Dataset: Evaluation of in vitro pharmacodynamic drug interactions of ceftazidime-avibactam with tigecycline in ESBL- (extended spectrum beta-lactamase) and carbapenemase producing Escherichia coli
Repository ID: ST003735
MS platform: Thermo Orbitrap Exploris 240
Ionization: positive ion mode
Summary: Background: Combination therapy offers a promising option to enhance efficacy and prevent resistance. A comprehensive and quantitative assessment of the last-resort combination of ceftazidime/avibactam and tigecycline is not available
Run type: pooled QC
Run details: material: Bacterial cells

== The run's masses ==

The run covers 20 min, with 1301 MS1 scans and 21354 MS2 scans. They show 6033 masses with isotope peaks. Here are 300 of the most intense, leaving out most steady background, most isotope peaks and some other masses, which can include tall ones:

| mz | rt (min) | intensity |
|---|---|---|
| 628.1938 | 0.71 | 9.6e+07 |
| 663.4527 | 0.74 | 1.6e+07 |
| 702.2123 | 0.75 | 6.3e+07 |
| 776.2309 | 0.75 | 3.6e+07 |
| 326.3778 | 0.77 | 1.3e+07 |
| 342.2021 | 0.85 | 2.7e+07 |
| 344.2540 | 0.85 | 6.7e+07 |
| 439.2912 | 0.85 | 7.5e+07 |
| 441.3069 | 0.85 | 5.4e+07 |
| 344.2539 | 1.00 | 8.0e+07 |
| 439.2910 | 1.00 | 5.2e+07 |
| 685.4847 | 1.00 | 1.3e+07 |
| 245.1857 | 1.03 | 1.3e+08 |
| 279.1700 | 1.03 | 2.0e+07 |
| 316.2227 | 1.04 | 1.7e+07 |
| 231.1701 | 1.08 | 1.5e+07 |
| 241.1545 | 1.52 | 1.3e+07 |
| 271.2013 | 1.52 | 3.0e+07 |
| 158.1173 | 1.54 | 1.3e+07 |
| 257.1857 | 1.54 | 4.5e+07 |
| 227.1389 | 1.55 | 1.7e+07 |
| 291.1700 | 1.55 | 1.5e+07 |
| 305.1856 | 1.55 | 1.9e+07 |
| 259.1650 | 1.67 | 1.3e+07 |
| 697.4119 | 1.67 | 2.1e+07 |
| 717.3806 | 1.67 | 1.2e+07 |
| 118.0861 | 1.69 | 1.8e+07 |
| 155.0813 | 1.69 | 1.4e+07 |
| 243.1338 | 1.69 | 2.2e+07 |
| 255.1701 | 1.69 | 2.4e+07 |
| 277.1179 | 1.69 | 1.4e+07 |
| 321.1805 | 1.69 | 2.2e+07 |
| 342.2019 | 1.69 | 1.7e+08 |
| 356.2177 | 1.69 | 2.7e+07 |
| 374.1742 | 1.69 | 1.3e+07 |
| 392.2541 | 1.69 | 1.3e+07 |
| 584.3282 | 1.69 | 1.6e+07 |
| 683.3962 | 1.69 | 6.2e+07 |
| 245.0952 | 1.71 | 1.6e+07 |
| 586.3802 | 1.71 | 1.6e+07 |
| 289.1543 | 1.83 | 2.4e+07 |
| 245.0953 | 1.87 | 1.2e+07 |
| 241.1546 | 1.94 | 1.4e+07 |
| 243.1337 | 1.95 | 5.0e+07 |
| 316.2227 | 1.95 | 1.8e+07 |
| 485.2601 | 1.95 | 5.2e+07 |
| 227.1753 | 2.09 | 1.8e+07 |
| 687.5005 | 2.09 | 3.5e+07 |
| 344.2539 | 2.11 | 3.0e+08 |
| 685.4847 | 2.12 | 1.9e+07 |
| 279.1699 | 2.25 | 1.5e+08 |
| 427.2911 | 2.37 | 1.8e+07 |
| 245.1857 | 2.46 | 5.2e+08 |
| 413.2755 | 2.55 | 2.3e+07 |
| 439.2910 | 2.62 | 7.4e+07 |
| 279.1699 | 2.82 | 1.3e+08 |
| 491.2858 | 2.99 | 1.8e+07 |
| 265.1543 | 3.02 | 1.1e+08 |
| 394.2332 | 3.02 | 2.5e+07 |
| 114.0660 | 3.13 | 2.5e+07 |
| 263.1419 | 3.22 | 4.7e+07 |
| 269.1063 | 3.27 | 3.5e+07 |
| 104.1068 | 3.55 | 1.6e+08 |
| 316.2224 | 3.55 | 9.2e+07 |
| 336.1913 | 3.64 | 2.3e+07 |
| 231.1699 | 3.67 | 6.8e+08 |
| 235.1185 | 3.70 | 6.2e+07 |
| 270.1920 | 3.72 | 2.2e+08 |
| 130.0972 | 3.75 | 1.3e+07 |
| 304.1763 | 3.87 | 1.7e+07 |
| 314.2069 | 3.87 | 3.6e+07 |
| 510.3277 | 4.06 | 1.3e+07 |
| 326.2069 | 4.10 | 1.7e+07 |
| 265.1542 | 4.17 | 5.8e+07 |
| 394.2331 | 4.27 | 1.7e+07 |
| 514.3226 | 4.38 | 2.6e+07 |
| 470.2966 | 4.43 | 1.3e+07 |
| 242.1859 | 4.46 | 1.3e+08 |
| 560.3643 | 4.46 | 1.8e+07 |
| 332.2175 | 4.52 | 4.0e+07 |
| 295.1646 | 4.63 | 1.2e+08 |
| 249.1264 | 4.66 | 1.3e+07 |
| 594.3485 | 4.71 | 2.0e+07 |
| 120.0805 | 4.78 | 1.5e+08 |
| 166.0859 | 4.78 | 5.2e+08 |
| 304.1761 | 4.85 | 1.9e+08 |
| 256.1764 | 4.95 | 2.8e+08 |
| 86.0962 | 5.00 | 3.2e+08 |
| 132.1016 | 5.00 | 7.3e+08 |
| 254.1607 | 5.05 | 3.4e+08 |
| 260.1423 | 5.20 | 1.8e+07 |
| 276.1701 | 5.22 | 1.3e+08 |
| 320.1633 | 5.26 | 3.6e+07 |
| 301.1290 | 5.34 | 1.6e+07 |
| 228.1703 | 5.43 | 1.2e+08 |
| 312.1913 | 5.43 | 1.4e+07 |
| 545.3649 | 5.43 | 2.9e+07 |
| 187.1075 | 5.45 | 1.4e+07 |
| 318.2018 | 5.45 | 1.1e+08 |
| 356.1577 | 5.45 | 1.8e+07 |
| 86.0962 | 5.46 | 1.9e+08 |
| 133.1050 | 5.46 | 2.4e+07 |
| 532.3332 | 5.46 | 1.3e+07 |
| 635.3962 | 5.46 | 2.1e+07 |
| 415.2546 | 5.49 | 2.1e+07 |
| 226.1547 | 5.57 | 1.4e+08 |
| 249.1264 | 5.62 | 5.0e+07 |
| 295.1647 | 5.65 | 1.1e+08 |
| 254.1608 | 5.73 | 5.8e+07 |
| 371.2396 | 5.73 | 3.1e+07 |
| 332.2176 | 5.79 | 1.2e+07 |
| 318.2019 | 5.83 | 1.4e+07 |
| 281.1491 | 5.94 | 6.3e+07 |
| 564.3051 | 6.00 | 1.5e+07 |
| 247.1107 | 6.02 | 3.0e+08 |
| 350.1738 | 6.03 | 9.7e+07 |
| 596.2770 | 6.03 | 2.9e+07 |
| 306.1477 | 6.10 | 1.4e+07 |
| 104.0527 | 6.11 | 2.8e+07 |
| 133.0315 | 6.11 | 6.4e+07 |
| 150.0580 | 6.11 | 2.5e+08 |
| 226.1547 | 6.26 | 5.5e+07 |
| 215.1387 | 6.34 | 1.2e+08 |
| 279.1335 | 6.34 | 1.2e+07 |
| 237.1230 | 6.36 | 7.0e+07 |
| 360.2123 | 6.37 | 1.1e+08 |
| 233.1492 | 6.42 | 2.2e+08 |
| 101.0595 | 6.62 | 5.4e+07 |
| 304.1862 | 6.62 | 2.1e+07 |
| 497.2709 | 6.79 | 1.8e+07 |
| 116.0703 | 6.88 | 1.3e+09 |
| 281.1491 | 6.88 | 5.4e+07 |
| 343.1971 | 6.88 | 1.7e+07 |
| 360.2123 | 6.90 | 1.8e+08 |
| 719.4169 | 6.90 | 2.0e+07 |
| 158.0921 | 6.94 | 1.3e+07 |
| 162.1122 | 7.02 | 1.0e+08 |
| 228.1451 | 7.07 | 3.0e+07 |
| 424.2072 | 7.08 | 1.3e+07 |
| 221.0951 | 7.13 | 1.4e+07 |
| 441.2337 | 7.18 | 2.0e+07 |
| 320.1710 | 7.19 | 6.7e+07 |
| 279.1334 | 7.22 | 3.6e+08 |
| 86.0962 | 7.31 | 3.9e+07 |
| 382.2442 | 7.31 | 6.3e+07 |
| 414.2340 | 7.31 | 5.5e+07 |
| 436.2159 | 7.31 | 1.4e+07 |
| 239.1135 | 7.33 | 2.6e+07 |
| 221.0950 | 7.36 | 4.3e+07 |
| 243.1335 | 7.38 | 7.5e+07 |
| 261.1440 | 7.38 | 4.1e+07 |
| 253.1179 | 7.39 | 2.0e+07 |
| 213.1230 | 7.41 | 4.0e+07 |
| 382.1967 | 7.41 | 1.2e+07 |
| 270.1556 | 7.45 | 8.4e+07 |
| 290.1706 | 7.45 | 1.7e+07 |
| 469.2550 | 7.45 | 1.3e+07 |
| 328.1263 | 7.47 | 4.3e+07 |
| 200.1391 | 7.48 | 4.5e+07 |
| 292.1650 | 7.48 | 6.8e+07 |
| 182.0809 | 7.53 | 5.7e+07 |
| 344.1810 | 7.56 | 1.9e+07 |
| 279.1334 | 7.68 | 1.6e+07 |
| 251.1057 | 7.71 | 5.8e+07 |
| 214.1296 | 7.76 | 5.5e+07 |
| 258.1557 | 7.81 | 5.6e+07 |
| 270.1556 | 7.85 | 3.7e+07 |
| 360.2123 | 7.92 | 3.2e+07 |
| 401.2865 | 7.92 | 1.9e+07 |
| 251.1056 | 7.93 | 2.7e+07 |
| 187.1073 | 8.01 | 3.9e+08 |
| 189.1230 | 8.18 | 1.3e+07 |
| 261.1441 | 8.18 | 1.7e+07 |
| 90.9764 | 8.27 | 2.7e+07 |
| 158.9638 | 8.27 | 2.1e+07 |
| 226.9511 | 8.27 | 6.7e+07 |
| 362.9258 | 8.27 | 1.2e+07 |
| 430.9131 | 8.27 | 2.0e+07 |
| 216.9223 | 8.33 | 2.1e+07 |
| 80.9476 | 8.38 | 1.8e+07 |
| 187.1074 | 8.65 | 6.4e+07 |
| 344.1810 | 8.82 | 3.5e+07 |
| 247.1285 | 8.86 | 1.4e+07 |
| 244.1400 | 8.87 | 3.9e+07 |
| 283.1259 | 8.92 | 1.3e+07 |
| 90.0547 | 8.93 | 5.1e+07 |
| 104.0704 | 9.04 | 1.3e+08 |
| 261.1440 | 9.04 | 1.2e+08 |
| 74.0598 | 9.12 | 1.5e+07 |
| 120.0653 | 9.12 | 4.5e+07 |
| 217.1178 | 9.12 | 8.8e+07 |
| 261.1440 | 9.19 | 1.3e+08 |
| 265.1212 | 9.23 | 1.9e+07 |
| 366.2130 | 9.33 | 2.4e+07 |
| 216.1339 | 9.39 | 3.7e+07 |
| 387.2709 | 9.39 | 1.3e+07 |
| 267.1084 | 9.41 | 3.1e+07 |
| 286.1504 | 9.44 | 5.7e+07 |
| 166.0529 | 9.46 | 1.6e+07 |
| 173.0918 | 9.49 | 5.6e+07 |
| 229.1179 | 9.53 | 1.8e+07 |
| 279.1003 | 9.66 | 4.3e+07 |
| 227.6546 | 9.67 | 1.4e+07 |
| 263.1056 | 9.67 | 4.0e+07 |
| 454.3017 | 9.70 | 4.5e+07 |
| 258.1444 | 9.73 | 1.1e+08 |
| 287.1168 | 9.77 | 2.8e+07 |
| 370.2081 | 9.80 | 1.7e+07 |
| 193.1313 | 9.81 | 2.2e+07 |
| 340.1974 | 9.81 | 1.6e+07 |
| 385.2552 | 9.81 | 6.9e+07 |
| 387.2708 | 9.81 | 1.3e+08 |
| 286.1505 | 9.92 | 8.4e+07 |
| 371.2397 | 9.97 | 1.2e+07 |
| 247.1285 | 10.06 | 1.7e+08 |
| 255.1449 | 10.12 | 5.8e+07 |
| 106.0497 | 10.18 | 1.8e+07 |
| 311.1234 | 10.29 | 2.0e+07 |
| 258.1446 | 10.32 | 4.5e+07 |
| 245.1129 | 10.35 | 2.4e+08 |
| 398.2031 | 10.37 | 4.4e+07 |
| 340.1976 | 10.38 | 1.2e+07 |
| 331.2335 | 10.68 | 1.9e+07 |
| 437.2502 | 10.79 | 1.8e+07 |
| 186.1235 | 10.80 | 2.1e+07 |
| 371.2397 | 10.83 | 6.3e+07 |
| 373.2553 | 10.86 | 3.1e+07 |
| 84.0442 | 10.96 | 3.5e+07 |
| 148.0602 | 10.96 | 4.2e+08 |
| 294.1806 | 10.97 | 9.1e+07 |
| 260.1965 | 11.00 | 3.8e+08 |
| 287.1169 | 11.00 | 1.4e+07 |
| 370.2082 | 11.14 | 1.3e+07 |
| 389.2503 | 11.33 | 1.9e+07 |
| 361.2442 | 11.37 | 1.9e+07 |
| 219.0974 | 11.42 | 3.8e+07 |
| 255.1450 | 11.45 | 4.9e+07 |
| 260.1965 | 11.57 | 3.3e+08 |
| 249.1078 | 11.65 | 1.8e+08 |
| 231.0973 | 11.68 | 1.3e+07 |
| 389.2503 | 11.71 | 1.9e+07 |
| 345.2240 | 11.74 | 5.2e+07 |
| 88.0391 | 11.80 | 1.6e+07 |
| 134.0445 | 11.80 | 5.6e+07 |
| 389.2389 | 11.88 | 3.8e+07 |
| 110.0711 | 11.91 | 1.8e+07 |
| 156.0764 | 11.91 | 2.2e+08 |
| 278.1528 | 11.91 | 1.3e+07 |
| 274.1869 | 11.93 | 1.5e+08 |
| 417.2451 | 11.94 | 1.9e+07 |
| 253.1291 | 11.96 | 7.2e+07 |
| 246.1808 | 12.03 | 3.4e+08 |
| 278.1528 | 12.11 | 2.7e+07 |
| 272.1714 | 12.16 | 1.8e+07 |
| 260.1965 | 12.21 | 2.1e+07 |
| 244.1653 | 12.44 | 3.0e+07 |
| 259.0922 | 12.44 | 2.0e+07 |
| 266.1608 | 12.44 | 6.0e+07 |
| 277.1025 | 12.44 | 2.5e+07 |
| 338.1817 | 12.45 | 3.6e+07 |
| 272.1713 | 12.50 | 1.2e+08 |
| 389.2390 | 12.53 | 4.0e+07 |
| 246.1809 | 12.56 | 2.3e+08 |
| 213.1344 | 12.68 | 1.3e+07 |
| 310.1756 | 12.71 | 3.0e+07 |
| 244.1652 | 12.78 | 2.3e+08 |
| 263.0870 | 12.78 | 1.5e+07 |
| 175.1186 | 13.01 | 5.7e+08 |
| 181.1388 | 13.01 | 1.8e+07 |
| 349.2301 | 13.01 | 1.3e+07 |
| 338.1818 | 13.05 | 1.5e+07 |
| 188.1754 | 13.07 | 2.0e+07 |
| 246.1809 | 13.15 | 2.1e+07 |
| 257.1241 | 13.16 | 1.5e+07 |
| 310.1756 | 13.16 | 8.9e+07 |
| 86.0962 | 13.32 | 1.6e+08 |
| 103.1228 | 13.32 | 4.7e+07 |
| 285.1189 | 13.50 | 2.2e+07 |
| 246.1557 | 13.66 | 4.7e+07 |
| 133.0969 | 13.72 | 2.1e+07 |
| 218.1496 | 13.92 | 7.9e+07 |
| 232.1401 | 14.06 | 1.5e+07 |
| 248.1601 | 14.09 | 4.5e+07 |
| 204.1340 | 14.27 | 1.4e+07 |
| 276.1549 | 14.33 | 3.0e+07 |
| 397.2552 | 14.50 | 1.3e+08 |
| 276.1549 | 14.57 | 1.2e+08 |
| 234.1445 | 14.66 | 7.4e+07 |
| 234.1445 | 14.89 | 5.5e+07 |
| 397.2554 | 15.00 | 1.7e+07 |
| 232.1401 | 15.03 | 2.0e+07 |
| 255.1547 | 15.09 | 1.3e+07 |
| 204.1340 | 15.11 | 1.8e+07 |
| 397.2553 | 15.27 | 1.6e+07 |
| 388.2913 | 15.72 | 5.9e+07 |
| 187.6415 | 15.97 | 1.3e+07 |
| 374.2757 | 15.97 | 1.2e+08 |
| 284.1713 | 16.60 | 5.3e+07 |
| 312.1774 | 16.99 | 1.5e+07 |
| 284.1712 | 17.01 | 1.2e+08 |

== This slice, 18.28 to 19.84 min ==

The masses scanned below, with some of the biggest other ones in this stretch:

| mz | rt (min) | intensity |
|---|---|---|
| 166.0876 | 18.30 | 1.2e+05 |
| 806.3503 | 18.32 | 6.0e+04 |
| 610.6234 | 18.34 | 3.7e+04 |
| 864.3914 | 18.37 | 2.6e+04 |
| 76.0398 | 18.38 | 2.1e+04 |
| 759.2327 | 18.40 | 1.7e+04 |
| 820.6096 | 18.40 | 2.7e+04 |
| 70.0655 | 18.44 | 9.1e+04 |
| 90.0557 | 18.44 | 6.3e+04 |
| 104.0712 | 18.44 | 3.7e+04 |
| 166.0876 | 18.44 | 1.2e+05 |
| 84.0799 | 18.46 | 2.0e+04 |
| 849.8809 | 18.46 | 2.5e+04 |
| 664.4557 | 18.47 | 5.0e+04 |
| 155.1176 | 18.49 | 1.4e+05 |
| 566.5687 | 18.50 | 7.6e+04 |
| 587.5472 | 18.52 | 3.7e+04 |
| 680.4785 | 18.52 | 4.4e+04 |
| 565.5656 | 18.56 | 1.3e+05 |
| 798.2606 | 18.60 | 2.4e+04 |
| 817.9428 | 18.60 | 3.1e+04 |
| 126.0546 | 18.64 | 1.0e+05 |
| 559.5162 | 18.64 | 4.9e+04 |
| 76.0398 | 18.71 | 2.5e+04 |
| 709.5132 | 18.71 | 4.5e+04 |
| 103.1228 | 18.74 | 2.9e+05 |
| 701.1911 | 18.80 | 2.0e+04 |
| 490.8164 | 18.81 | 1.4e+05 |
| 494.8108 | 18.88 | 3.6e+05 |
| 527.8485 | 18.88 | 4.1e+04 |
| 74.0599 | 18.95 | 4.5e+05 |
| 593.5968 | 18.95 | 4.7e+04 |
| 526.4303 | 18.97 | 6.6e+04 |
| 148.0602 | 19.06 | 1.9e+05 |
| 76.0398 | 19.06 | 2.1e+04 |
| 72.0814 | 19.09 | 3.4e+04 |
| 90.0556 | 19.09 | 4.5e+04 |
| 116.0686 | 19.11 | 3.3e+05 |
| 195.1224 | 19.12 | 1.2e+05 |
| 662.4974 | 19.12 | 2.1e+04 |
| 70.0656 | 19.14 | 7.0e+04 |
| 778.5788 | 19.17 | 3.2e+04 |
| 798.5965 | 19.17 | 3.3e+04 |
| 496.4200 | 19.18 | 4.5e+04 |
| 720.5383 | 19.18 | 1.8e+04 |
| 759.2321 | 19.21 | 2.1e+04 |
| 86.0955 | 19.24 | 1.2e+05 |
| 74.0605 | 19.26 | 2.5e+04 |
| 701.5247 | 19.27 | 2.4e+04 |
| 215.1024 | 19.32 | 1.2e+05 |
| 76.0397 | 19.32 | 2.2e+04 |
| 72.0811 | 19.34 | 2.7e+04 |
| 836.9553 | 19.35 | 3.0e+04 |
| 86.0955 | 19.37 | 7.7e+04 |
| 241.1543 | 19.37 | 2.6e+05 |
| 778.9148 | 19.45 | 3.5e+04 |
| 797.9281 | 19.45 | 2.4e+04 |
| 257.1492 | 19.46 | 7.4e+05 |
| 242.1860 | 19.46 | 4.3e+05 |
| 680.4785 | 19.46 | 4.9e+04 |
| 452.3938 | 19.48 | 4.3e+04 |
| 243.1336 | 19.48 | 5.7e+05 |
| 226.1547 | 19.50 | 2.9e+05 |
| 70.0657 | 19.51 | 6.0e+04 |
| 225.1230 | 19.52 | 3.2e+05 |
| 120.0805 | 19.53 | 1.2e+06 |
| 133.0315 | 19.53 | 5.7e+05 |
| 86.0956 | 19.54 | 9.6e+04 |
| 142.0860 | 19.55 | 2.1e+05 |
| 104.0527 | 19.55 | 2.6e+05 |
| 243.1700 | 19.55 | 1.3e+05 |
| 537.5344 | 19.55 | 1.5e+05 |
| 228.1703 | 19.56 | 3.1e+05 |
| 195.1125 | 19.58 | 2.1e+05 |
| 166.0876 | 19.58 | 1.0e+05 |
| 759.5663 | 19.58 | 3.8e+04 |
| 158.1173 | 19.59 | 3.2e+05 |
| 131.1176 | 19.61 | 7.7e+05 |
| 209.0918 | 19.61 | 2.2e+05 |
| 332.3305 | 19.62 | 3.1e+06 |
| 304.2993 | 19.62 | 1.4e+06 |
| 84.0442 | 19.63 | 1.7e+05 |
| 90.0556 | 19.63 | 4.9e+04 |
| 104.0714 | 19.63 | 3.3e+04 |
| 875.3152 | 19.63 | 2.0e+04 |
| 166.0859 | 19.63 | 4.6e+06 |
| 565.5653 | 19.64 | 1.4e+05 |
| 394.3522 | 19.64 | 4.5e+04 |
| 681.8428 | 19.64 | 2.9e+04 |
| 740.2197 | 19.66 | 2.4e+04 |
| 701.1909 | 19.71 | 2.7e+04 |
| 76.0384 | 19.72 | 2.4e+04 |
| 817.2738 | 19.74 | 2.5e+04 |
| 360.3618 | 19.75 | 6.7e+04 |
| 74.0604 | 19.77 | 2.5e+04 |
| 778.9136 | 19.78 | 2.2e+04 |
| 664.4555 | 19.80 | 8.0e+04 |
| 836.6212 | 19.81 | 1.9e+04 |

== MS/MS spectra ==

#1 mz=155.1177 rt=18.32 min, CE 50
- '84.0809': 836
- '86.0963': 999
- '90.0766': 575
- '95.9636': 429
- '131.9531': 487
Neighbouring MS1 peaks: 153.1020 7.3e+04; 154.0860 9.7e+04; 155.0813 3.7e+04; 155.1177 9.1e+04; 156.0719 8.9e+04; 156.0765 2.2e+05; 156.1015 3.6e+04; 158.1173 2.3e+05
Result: Ion C8H15N2O+, likely [M+H]+ of C8H14N2O; structure open.
Peak assignments: 84.0809 C5H10N+ (C3H5NO lost); 86.0963 C5H12N+ (C3H3NO lost)

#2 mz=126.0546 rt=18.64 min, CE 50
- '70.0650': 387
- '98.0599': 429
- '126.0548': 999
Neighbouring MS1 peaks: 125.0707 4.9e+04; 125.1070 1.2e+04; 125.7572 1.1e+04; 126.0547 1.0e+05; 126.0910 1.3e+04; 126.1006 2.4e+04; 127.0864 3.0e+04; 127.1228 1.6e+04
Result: Ion formula C6H8NO2+; adduct and structure open.
Peak assignments: 70.0650 C4H8N+ (C2O2 lost); 98.0599 C5H8NO+ (CO lost); 126.0548 C6H8NO2+ precursor

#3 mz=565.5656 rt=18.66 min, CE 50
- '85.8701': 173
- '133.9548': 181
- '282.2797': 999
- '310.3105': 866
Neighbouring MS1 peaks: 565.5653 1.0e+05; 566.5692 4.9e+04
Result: Ion formula C36H73N2O2+; adduct and structure open.
Peak assignments: 282.2797 C18H36NO+; 310.3105 C20H40NO+
Candidates for C36H72N2O2 [M+H]+, with the chance of each: N-[2-(hexadecanoylamino)ethyl]octadecanamide, CCCCCCCCCCCCCCCCCC(=O)NCCNC(=O)CCCCCCCCCCCCCCC 37%; N-[4-(hexadecanoylamino)butyl]hexadecanamide, CCCCCCCCCCCCCCCC(=O)NCCCCNC(=O)CCCCCCCCCCCCCCC 4%; none of these 59%

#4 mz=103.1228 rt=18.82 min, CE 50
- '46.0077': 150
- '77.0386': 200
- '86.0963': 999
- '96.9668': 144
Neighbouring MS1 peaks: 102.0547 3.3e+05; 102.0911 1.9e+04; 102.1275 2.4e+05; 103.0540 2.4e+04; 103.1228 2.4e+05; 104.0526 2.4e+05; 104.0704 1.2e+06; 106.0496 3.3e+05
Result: Ion C5H15N2+, likely [M+H]+ of C5H14N2; structure open.
Peak assignments: 86.0963 C5H12N+ (NH3 lost)
Candidates for C5H14N2 [M+H]+, with the chance of each: Cadaverine, NCCCCCN 34%; Dimethylaminopropylamine, CN(C)CCCN 6%; N-Isopropylethylenediamine, CC(C)NCCN 4%; none of these 56%

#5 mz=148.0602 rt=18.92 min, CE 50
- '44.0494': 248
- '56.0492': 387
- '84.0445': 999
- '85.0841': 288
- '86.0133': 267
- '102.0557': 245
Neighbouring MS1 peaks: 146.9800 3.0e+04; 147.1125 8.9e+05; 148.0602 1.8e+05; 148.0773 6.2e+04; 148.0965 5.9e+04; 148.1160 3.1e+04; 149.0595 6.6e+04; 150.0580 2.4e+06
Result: Ion C5H10NO4+, likely [M+H]+ of C5H9NO4; structure open.
Peak assignments: 44.0494 C2H6N+; 56.0492 C3H6N+ (C2H4O4 lost); 84.0445 C4H6NO+ (CH2O2 + H2O lost); 102.0557 C4H8NO2+ (CH2O2 lost)
Candidates for C5H9NO4 [M+H]+, with the chance of each: glutamic acid, NC(CCC(=O)O)C(=O)O 35%; none of these 65%

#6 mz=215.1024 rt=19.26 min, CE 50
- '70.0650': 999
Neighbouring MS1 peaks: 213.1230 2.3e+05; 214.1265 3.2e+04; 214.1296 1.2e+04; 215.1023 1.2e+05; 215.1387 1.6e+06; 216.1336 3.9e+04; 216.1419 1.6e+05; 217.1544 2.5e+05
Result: Ion formula C9H15N2O4+; adduct and structure open. Class: Carboxylic acids and derivatives.
Peak assignments: 70.0650 C4H8N+

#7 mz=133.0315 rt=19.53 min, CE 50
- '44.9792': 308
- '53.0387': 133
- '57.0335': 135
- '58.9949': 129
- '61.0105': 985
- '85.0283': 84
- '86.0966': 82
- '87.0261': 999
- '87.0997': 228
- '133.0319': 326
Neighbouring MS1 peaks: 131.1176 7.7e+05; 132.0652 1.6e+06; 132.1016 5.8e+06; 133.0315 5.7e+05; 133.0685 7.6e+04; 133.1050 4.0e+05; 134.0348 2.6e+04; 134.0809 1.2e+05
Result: Ion formula C5H9O2S+; adduct and structure open.
Peak assignments: 44.9792 CHS+ (C4H8O2 lost); 53.0387 C4H5+ (CH4O2S lost); 57.0335 C3H5O+ (C2H4OS lost); 58.9949 C2H3S+ (C3H6O2 lost); 61.0105 C2H5S+ (C3H4O2 lost); 85.0283 C4H5O2+ (CH4S lost); 87.0261 C4H7S+ (CH2O2 lost); 133.0319 C5H9O2S+ precursor

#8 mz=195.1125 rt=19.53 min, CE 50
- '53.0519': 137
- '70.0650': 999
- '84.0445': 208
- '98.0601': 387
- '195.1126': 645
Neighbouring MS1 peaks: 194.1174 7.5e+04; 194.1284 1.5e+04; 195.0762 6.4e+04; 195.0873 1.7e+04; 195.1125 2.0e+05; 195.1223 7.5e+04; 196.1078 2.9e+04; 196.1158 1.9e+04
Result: Ion C10H15N2O2+, likely [M+H]+ of C10H14N2O2; structure open.
Peak assignments: 70.0650 C4H8N+; 84.0445 C4H6NO+; 98.0601 C5H8NO+ (C5H7NO lost); 195.1126 C10H15N2O2+ precursor
Candidates for C10H14N2O2 [M+H]+, with the chance of each: O=C1C2CCCN2C(=O)C2CCCN12 24%; none of these 76%

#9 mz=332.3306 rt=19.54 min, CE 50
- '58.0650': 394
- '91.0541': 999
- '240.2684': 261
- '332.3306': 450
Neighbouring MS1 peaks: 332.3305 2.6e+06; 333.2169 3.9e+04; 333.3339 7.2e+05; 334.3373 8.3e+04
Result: Benzyl-dimethyl-tetradecylammonium, CCCCCCCCCCCCCC[N+](C)(C)Cc1ccccc1 or a close isomer (C23H42N, [M]+). Class: Benzene and substituted derivatives.
Peak assignments: 58.0650 C3H8N+; 91.0541 C7H7+; 240.2684 C16H34N+ (C7H8 lost); 332.3306 C23H42N+ precursor

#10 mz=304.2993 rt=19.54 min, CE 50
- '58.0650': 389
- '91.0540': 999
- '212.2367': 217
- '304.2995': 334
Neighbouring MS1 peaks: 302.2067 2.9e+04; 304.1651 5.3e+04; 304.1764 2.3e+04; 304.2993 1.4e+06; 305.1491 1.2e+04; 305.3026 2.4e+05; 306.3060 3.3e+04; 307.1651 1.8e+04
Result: Ion formula C21H38N+; adduct and structure open. Class: Benzene and substituted derivatives.
Peak assignments: 58.0650 C3H8N+; 91.0540 C7H7+; 212.2367 C14H30N+ (C7H8 lost); 304.2995 C21H38N+ precursor

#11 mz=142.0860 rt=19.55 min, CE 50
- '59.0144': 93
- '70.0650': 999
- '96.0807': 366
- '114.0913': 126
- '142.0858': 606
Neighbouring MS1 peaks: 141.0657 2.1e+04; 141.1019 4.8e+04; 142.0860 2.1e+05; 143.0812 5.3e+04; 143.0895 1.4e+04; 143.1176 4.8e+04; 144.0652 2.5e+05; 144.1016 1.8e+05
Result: Ion formula C7H12NO2+; adduct and structure open.
Peak assignments: 70.0650 C4H8N+ (C3H4O2 lost); 96.0807 C6H10N+ (CH2O2 lost); 114.0913 C6H12NO+ (CO lost); 142.0858 C7H12NO2+ precursor
Candidates for C7H11NO2 [M+H]+, with the chance of each: CC1OC(=O)C2CCCN12 18%; none of these 82%

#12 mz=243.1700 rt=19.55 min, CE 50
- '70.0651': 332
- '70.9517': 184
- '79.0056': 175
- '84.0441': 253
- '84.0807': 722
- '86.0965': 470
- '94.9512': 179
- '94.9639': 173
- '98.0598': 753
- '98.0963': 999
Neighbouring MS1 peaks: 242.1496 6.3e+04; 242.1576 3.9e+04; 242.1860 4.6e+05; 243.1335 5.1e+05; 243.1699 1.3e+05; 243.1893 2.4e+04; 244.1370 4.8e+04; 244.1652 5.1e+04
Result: Ion formula C12H23N2O3+; adduct and structure open.
Peak assignments: 70.0651 C4H8N+; 79.0056 C4HNO+•; 84.0441 C4H6NO+; 84.0807 C5H10N+; 86.0965 C5H12N+; 98.0598 C5H8NO+; 98.0963 C6H12N+

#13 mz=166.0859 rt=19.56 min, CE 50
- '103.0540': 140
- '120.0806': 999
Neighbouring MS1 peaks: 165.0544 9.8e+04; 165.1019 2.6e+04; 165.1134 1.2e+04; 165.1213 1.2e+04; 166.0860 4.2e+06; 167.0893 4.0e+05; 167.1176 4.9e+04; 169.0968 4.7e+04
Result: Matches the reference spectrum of Phenylalanine. Formula C9H11NO2, ion [M+H]+, structure NC(Cc1ccccc1)C(=O)O. (Organic acids and derivatives > Carboxylic acids and derivatives).
Peak assignments: 103.0540 C8H7+ (CH5NO2 lost); 120.0806 C8H10N+ (CH2O2 lost)

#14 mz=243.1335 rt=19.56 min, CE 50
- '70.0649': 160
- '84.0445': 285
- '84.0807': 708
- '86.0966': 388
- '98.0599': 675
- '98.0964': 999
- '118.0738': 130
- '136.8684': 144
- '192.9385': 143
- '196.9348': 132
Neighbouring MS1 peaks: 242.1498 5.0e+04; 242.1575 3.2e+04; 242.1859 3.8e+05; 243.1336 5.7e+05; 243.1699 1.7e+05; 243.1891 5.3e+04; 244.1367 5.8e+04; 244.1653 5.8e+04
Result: Ion formula C11H19N2O4+; adduct and structure open.
Peak assignments: 70.0649 C4H8N+; 84.0445 C4H6NO+; 84.0807 C5H10N+; 86.0966 C5H12N+; 98.0599 C5H8NO+; 98.0964 C6H12N+

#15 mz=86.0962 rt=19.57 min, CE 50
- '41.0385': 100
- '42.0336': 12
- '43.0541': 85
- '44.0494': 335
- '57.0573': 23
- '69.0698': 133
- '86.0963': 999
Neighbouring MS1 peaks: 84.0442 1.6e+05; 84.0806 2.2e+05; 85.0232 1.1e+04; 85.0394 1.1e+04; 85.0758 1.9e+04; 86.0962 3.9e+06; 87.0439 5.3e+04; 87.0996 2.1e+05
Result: Ion formula C5H12N+; adduct and structure open. Possibly formed in the source.
Peak assignments: 41.0385 C3H5+ (C2H7N lost); 43.0541 C3H7+ (C2H5N lost); 44.0494 C2H6N+ (C3H6 lost); 69.0698 C5H9+ (NH3 lost); 86.0963 C5H12N+ precursor

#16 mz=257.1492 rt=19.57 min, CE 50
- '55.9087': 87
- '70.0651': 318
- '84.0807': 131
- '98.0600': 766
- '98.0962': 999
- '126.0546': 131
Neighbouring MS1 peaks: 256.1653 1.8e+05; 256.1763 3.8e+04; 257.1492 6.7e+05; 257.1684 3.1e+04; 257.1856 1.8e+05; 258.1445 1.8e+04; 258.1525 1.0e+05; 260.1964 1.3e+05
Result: Ion C12H21N2O4+, likely [M+H]+ of C12H20N2O4; structure open. Class: Carboxylic acids and derivatives.
Peak assignments: 70.0651 C4H8N+; 84.0807 C5H10N+; 98.0600 C5H8NO+; 98.0962 C6H12N+; 126.0546 C6H8NO2+
Candidates for C12H20N2O4 [M+H]+, with the chance of each: CCC(C)C(NC(=O)CN1CCCC1=O)C(=O)O 10%; CC(C)CC(NC(=O)C1CCCN1C=O)C(=O)O (in silico) 6%; CCC(C)C(NC(=O)C1CCCN1C=O)C(=O)O (in silico) 5%; CC(C)CC(NC(=O)CN1CCCC1=O)C(=O)O 3%; none of these 76%

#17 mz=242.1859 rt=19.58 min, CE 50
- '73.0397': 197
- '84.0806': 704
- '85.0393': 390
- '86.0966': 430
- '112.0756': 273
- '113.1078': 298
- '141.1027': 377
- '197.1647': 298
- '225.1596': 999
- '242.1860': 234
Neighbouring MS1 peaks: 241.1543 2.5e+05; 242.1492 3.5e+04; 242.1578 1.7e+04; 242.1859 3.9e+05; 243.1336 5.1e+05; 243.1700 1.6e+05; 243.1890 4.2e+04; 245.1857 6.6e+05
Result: Ion C12H24N3O2+, likely [M+H]+ of C12H23N3O2; structure open.
Peak assignments: 73.0397 C2H5N2O+; 84.0806 C5H10N+; 85.0393 C3H5N2O+; 86.0966 C5H12N+; 112.0756 C6H10NO+; 113.1078 C6H13N2+; 141.1027 C7H13N2O+; 197.1647 C11H21N2O+ (CH3NO lost); 225.1596 C12H21N2O2+ (NH3 lost); 242.1860 C12H24N3O2+ precursor
Candidates for C12H23N3O2 [M+H]+, with the chance of each: 3-(4-aminobutyl)-6-(2-methylpropyl)piperazine-2,5-dione, CC(C)CC1NC(=O)C(CCCCN)NC1=O 34%; 3-(4-aminobutyl)-6-[(2S)-butan-2-yl]piperazine-2,5-dione, CCC(C)C1NC(=O)C(CCCCN)NC1=O (in silico) 12%; none of these 54%

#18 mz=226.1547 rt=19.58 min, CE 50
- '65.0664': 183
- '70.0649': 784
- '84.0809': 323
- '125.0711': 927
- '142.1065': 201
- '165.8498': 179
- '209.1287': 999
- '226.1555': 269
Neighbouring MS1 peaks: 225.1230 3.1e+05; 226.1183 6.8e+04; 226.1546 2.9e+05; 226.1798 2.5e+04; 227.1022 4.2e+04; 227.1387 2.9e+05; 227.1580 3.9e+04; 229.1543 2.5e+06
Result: Ion C11H20N3O2+, likely [M+H]+ of C11H19N3O2; structure open.
Peak assignments: 70.0649 C4H8N+; 84.0809 C5H10N+; 125.0711 C6H9N2O+; 209.1287 C11H17N2O2+ (NH3 lost); 226.1555 C11H20N3O2+ precursor

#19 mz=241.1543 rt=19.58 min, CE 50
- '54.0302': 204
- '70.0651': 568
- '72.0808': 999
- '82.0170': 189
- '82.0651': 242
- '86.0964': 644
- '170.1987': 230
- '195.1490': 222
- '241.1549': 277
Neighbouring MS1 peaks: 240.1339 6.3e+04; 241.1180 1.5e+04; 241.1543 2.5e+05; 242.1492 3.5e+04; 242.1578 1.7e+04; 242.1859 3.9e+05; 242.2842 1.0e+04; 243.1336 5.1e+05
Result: Ion formula C12H21N2O3+; adduct and structure open. Class: Carboxylic acids and derivatives.
Peak assignments: 70.0651 C4H8N+; 72.0808 C4H10N+; 82.0170 C3H2N2O+•; 82.0651 C5H8N+; 86.0964 C5H12N+; 195.1490 C11H19N2O+ (CH2O2 lost); 241.1549 C12H21N2O3+ precursor

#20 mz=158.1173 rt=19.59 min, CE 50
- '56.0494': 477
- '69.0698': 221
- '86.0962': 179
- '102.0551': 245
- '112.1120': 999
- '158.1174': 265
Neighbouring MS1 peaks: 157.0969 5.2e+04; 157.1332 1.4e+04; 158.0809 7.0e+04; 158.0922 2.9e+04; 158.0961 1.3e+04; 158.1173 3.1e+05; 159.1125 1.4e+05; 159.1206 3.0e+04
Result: Ion C8H16NO2+, likely [M+H]+ of C8H15NO2; structure open. Class: Carboxylic acids and derivatives.
Peak assignments: 56.0494 C3H6N+; 69.0698 C5H9+ (C3H7NO2 lost); 86.0962 C5H12N+ (C3H4O2 lost); 102.0551 C4H8NO2+ (C4H8 lost); 112.1120 C7H14N+ (CH2O2 lost); 158.1174 C8H16NO2+ precursor
Candidates for C8H15NO2 [M+H]+, with the chance of each: 2-(pent-4-enylamino)propanoic acid, C=CCCCNC(C)C(=O)O 37%; none of these 63%

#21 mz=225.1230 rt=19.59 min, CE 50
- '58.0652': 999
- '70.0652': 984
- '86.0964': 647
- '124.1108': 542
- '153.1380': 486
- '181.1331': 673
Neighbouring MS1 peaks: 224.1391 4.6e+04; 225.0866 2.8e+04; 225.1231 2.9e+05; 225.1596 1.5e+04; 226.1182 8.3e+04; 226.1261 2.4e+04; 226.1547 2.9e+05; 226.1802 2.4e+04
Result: Ion formula C11H17N2O3+; adduct and structure open.
Peak assignments: 58.0652 C3H8N+; 70.0652 C4H8N+; 86.0964 C5H12N+; 153.1380 C9H17N2+ (C2O3 lost); 181.1331 C10H17N2O+ (CO2 lost)

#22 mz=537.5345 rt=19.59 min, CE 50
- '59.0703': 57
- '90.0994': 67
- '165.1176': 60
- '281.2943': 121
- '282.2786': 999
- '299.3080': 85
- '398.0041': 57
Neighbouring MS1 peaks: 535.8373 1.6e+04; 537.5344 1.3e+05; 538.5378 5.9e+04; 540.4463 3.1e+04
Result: Ion C34H69N2O2+, likely [M+H]+ of C34H68N2O2; structure open. Class: Fatty Acyls.
Peak assignments: 281.2943 C18H37N2+; 282.2786 C18H36NO+
Candidates for C34H68N2O2 [M+H]+, with the chance of each: N-[2-(hexadecanoylamino)ethyl]hexadecanamide, CCCCCCCCCCCCCCCC(=O)NCCNC(=O)CCCCCCCCCCCCCCC 55%; 2-hexyl-N-[2-(2-hexyldecanoylamino)ethyl]decanamide, CCCCCCCCC(CCCCCC)C(=O)NCCNC(=O)C(CCCCCC)CCCCCCCC 4%; none of these 41%

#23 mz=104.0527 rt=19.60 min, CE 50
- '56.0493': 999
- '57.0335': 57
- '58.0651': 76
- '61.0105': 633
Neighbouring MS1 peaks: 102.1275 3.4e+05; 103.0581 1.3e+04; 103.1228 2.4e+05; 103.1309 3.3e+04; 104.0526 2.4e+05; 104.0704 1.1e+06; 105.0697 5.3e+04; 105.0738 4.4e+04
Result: Ion C4H10NS+, likely [M+H]+ of C4H9NS; structure open.
Peak assignments: 56.0493 C3H6N+ (CH4S lost); 58.0651 C3H8N+ (CH2S lost); 61.0105 C2H5S+ (C2H5N lost)
Candidates for C4H9NS [M+H]+, with the chance of each: CSCCC=N (in silico) 17%; 1-(methylsulfanylmethyl)aziridine, CSCN1CC1 10%; N-(methylsulfanylmethyl)ethenamine, C=CNCSC 5%; none of these 68%

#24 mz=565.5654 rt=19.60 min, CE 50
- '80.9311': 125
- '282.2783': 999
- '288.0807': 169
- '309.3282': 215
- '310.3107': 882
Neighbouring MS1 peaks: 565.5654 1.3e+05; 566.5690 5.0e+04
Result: Ion formula C36H73N2O2+; adduct and structure open.
Peak assignments: 282.2783 C18H36NO+; 310.3107 C20H40NO+
Candidates for C36H72N2O2 [M+H]+, with the chance of each: N-[2-(hexadecanoylamino)ethyl]octadecanamide, CCCCCCCCCCCCCCCCCC(=O)NCCNC(=O)CCCCCCCCCCCCCCC 37%; N-[4-(hexadecanoylamino)butyl]hexadecanamide, CCCCCCCCCCCCCCCC(=O)NCCCCNC(=O)CCCCCCCCCCCCCCC 5%; none of these 58%

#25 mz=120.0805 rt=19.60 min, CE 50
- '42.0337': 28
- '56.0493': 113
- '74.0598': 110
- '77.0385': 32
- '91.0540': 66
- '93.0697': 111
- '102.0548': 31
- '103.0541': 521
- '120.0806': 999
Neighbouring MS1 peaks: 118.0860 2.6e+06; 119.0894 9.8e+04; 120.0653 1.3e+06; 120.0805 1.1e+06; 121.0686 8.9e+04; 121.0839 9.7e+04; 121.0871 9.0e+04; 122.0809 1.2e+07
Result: Ion formula C8H10N+; adduct and structure open. Possibly formed in the source.
Peak assignments: 42.0337 C2H4N+ (C6H6 lost); 56.0493 C3H6N+ (C5H4 lost); 77.0385 C6H5+ (C2H5N lost); 91.0540 C7H7+ (CH3N lost); 93.0697 C7H9+ (HCN lost); 103.0541 C8H7+ (NH3 lost); 120.0806 C8H10N+ precursor

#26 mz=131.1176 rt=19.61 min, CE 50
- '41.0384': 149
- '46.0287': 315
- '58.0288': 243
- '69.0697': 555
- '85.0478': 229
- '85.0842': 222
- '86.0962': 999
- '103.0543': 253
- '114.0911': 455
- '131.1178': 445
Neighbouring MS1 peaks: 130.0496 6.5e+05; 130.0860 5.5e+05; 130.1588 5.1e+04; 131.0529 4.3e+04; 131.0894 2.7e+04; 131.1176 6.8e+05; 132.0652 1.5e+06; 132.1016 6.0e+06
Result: Ion C6H15N2O+, likely [M+H]+ of C6H14N2O; structure open.
Peak assignments: 41.0384 C3H5+ (C3H10N2O lost); 46.0287 CH4NO+ (C5H11N lost); 58.0288 C2H4NO+ (C4H11N lost); 69.0697 C5H9+ (CH6N2O lost); 86.0962 C5H12N+ (CH3NO lost); 114.0911 C6H12NO+ (NH3 lost); 131.1178 C6H15N2O+ precursor
Candidates for C6H14N2O [M+H]+, with the chance of each: N-(5-aminopentyl)formamide, NCCCCCNC=O 45%; none of these 55%

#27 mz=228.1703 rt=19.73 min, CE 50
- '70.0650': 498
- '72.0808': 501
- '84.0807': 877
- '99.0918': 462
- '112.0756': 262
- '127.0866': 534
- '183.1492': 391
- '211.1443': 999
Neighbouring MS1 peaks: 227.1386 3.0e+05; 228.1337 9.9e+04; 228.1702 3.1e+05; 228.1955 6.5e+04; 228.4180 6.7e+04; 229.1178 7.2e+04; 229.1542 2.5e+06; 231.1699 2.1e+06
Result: Ion formula C11H22N3O2+; adduct and structure open.
Peak assignments: 70.0650 C4H8N+; 72.0808 C4H10N+; 84.0807 C5H10N+; 99.0918 C5H11N2+; 112.0756 C6H10NO+; 127.0866 C6H11N2O+; 183.1492 C10H19N2O+ (CH3NO lost); 211.1443 C11H19N2O2+ (NH3 lost)

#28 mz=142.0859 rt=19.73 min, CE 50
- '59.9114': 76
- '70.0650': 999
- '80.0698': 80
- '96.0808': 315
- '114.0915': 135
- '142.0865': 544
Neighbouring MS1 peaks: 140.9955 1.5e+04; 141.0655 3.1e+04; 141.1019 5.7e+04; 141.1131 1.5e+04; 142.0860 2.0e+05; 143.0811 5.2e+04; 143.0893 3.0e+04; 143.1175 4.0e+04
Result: Ion formula C7H12NO2+; adduct and structure open.
Peak assignments: 70.0650 C4H8N+ (C3H4O2 lost); 96.0808 C6H10N+ (CH2O2 lost); 114.0915 C6H12NO+ (CO lost); 142.0865 C7H12NO2+ precursor
Candidates for C7H11NO2 [M+H]+, with the chance of each: CC1OC(=O)C2CCCN12 18%; none of these 82%

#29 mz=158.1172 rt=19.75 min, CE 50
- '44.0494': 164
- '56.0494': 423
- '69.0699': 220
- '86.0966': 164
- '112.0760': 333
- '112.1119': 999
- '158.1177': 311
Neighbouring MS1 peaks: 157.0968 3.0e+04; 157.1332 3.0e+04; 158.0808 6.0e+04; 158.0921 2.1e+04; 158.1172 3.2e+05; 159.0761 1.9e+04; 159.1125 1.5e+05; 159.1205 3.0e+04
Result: Ion C8H16NO2+, likely [M+H]+ of C8H15NO2; structure open. Class: Carboxylic acids and derivatives.
Peak assignments: 44.0494 C2H6N+; 56.0494 C3H6N+; 69.0699 C5H9+ (C3H7NO2 lost); 86.0966 C5H12N+ (C3H4O2 lost); 112.0760 C6H10NO+ (C2H6O lost); 112.1119 C7H14N+ (CH2O2 lost); 158.1177 C8H16NO2+ precursor
Candidates for C8H15NO2 [M+H]+, with the chance of each: 2-(ethenylamino)-4-methylpentanoic acid, C=CNC(CC(C)C)C(=O)O 19%; 2-methyl-4-(2-methylpropyl)-1,3-oxazolidin-5-one, CC(C)CC1NC(C)OC1=O 9%; 2-(pentylideneamino)propanoic acid, CCCCC=NC(C)C(=O)O 6%; C=CNC(C(=O)O)C(C)CC (in silico) 5%; none of these 61%

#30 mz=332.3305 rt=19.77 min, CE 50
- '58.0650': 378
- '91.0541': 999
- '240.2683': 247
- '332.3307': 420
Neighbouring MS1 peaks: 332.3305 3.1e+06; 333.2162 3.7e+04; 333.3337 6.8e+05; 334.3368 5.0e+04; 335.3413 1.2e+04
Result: Benzyl-dimethyl-tetradecylammonium, CCCCCCCCCCCCCC[N+](C)(C)Cc1ccccc1 or a close isomer (C23H42N, [M]+). Class: Benzene and substituted derivatives.
Peak assignments: 58.0650 C3H8N+; 91.0541 C7H7+; 240.2683 C16H34N+ (C7H8 lost); 332.3307 C23H42N+ precursor

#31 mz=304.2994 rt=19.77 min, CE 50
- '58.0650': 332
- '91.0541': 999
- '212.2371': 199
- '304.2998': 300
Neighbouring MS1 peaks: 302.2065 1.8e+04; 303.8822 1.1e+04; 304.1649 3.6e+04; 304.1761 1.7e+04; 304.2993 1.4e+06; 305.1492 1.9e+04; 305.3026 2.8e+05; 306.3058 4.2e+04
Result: Benzododecinium, CCCCCCCCCCCC[N+](C)(C)Cc1ccccc1 or a close isomer (C21H38N, [M]+). Class: Benzene and substituted derivatives.
Peak assignments: 58.0650 C3H8N+; 91.0541 C7H7+; 212.2371 C14H30N+ (C7H8 lost); 304.2998 C21H38N+ precursor

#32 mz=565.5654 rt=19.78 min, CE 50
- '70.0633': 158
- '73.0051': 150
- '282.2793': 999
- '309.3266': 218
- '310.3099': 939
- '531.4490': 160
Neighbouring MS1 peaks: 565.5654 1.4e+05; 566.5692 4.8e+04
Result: Ion C36H73N2O2+, likely [M+H]+ of C36H72N2O2; structure open.
Peak assignments: 282.2793 C18H36NO+; 309.3266 C20H41N2+; 310.3099 C20H40NO+

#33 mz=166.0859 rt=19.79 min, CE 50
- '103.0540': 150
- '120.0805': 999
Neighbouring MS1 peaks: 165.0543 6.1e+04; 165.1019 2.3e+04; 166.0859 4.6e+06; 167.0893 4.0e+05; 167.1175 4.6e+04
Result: [M+H]+, C9H11NO2, NC(Cc1ccccc1)C(=O)O, Phenylalanine [level 2].
Peak assignments: 103.0540 C8H7+ (CH5NO2 lost); 120.0805 C8H10N+ (CH2O2 lost)

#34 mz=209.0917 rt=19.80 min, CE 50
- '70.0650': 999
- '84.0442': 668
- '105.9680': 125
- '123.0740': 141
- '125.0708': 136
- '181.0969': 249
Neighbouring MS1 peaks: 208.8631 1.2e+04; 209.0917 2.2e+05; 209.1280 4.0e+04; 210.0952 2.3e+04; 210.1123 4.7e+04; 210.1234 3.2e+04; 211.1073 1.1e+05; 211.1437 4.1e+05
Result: Ion formula C10H13N2O3+; adduct and structure open. Class: Carboxylic acids and derivatives.
Peak assignments: 70.0650 C4H8N+; 84.0442 C4H6NO+; 125.0708 C6H9N2O+ (C4H4O2 lost); 181.0969 C9H13N2O2+ (CO lost)
Candidates, with the chance of each: 1,7-diazatricyclo[7.3.0.03,7]dodecane-2,6,8-trione, O=C1C2CCC(=O)N2C(=O)C2CCCN12 as [M+H]+ 21%; Cyclo(Pro-Glu), O=C(O)CCC1NC(=O)C2CCCN2C1=O as [M+H-H2O]+ 10%; PyroGlu-Pro, O=C1CCC(C(=O)N2CCCC2C(=O)O)N1 as [M+H-H2O]+ 6%; none of these 63%

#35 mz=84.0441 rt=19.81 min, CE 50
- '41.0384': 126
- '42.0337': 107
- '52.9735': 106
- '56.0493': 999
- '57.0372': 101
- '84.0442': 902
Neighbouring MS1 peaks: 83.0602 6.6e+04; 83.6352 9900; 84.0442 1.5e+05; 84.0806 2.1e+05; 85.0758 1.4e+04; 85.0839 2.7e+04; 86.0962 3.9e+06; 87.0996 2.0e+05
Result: Ion formula C4H6NO+; adduct and structure open.
Peak assignments: 41.0384 C3H5+ (HNCO lost); 42.0337 C2H4N+ (C2H2O lost); 56.0493 C3H6N+ (CO lost); 84.0442 C4H6NO+ precursor

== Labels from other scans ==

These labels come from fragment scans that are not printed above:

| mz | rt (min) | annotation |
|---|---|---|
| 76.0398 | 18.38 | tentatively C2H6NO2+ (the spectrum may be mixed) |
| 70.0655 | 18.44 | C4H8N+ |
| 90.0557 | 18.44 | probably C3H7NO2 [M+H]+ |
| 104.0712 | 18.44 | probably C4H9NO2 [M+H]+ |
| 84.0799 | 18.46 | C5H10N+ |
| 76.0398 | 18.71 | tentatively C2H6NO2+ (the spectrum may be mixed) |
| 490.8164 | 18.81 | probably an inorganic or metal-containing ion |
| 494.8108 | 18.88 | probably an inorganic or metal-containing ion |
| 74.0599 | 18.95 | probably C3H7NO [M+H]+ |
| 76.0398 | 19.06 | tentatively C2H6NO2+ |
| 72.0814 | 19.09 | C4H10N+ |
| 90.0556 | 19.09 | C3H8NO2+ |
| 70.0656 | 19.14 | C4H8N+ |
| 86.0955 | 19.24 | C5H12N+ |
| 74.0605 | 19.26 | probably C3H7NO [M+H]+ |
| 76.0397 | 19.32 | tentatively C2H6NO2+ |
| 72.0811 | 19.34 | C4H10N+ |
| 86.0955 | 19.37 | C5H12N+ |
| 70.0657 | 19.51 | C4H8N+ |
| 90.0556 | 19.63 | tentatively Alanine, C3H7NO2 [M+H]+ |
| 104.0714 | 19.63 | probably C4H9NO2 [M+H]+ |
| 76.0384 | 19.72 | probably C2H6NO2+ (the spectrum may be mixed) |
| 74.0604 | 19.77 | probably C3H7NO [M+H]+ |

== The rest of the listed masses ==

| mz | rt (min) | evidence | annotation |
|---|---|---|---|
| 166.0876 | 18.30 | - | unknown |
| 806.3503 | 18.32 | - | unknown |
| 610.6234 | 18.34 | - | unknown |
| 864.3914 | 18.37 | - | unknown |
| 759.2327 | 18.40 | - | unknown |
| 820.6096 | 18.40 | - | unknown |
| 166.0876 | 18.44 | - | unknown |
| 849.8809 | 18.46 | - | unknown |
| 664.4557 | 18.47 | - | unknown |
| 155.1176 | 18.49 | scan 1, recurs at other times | probably C8H14N2O [M+H]+ (perhaps background, or a peak's tail) |
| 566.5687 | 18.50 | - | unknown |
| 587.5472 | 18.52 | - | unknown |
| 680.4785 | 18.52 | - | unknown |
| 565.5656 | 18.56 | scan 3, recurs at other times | C36H73N2O2+ (perhaps background, or a peak's tail) |
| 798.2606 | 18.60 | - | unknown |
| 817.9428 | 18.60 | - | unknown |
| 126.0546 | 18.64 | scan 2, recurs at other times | C6H8NO2+ (perhaps background, or a peak's tail) |
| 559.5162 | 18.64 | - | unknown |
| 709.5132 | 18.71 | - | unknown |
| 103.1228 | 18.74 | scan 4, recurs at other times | probably C5H14N2 [M+H]+ (perhaps background, or a peak's tail) |
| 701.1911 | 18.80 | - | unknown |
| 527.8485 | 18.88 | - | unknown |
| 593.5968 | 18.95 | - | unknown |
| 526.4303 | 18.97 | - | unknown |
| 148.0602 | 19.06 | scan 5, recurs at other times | probably C5H9NO4 [M+H]+ (perhaps background, or a peak's tail) |
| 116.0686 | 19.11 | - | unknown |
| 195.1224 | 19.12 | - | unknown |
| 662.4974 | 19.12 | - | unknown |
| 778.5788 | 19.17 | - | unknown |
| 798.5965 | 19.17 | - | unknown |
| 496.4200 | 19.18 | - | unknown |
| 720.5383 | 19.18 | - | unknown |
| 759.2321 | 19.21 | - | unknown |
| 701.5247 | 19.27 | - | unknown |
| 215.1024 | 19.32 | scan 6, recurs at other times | C9H15N2O4+ (perhaps background, or a peak's tail) |
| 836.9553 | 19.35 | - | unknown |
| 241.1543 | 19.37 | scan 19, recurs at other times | C12H21N2O3+ (perhaps background, or a peak's tail) |
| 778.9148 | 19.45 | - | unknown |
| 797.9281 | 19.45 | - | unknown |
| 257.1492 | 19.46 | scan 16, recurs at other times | probably C12H20N2O4 [M+H]+ (perhaps background, or a peak's tail) |
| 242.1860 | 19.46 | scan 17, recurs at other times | probably C12H23N3O2 [M+H]+ (perhaps background, or a peak's tail) |
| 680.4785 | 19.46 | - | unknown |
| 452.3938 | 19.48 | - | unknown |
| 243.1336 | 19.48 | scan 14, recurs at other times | C11H19N2O4+ (perhaps background, or a peak's tail) |
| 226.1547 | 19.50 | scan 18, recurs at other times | probably C11H19N3O2 [M+H]+ (perhaps background, or a peak's tail) |
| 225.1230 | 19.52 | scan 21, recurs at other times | C11H17N2O3+ (perhaps background, or a peak's tail) |
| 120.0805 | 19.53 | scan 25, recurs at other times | C8H10N+ (perhaps background, or a peak's tail) |
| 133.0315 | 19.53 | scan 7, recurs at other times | C5H9O2S+ (perhaps background, or a peak's tail) |
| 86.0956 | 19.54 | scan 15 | C5H12N+ |
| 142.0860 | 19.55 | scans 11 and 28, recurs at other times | C7H12NO2+ (perhaps background, or a peak's tail) |
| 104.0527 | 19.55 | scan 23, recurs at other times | probably C4H9NS [M+H]+ (perhaps background, or a peak's tail) |
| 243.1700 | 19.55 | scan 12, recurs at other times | C12H23N2O3+ (perhaps background, or a peak's tail) |
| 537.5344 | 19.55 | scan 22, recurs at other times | probably C34H68N2O2 [M+H]+ (perhaps background, or a peak's tail) |
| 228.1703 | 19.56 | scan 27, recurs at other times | C11H22N3O2+ (perhaps background, or a peak's tail) |
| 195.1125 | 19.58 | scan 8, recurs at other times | probably C10H14N2O2 [M+H]+ (perhaps background, or a peak's tail) |
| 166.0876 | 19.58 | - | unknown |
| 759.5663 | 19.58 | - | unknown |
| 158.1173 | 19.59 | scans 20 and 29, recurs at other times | probably C8H15NO2 [M+H]+ (perhaps background, or a peak's tail) |
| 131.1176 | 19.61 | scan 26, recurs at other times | probably C6H14N2O [M+H]+ (perhaps background, or a peak's tail) |
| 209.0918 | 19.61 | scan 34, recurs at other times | C10H13N2O3+ (perhaps background, or a peak's tail) |
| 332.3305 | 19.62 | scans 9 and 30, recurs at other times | Benzyl-dimethyl-tetradecylammonium or an isomer, C23H42N [M]+, usually a lab contaminant (perhaps background, or a peak's tail) |
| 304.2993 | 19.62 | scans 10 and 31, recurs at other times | Benzododecinium or an isomer, C21H38N [M]+, usually a lab contaminant (perhaps background, or a peak's tail) |
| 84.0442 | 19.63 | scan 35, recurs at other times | C4H6NO+ (perhaps background, or a peak's tail) |
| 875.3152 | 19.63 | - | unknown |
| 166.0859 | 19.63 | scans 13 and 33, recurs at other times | putatively Phenylalanine, C9H11NO2 [M+H]+ (perhaps background, or a peak's tail) |
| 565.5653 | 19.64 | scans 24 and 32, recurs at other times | probably C36H72N2O2 [M+H]+ (perhaps background, or a peak's tail) |
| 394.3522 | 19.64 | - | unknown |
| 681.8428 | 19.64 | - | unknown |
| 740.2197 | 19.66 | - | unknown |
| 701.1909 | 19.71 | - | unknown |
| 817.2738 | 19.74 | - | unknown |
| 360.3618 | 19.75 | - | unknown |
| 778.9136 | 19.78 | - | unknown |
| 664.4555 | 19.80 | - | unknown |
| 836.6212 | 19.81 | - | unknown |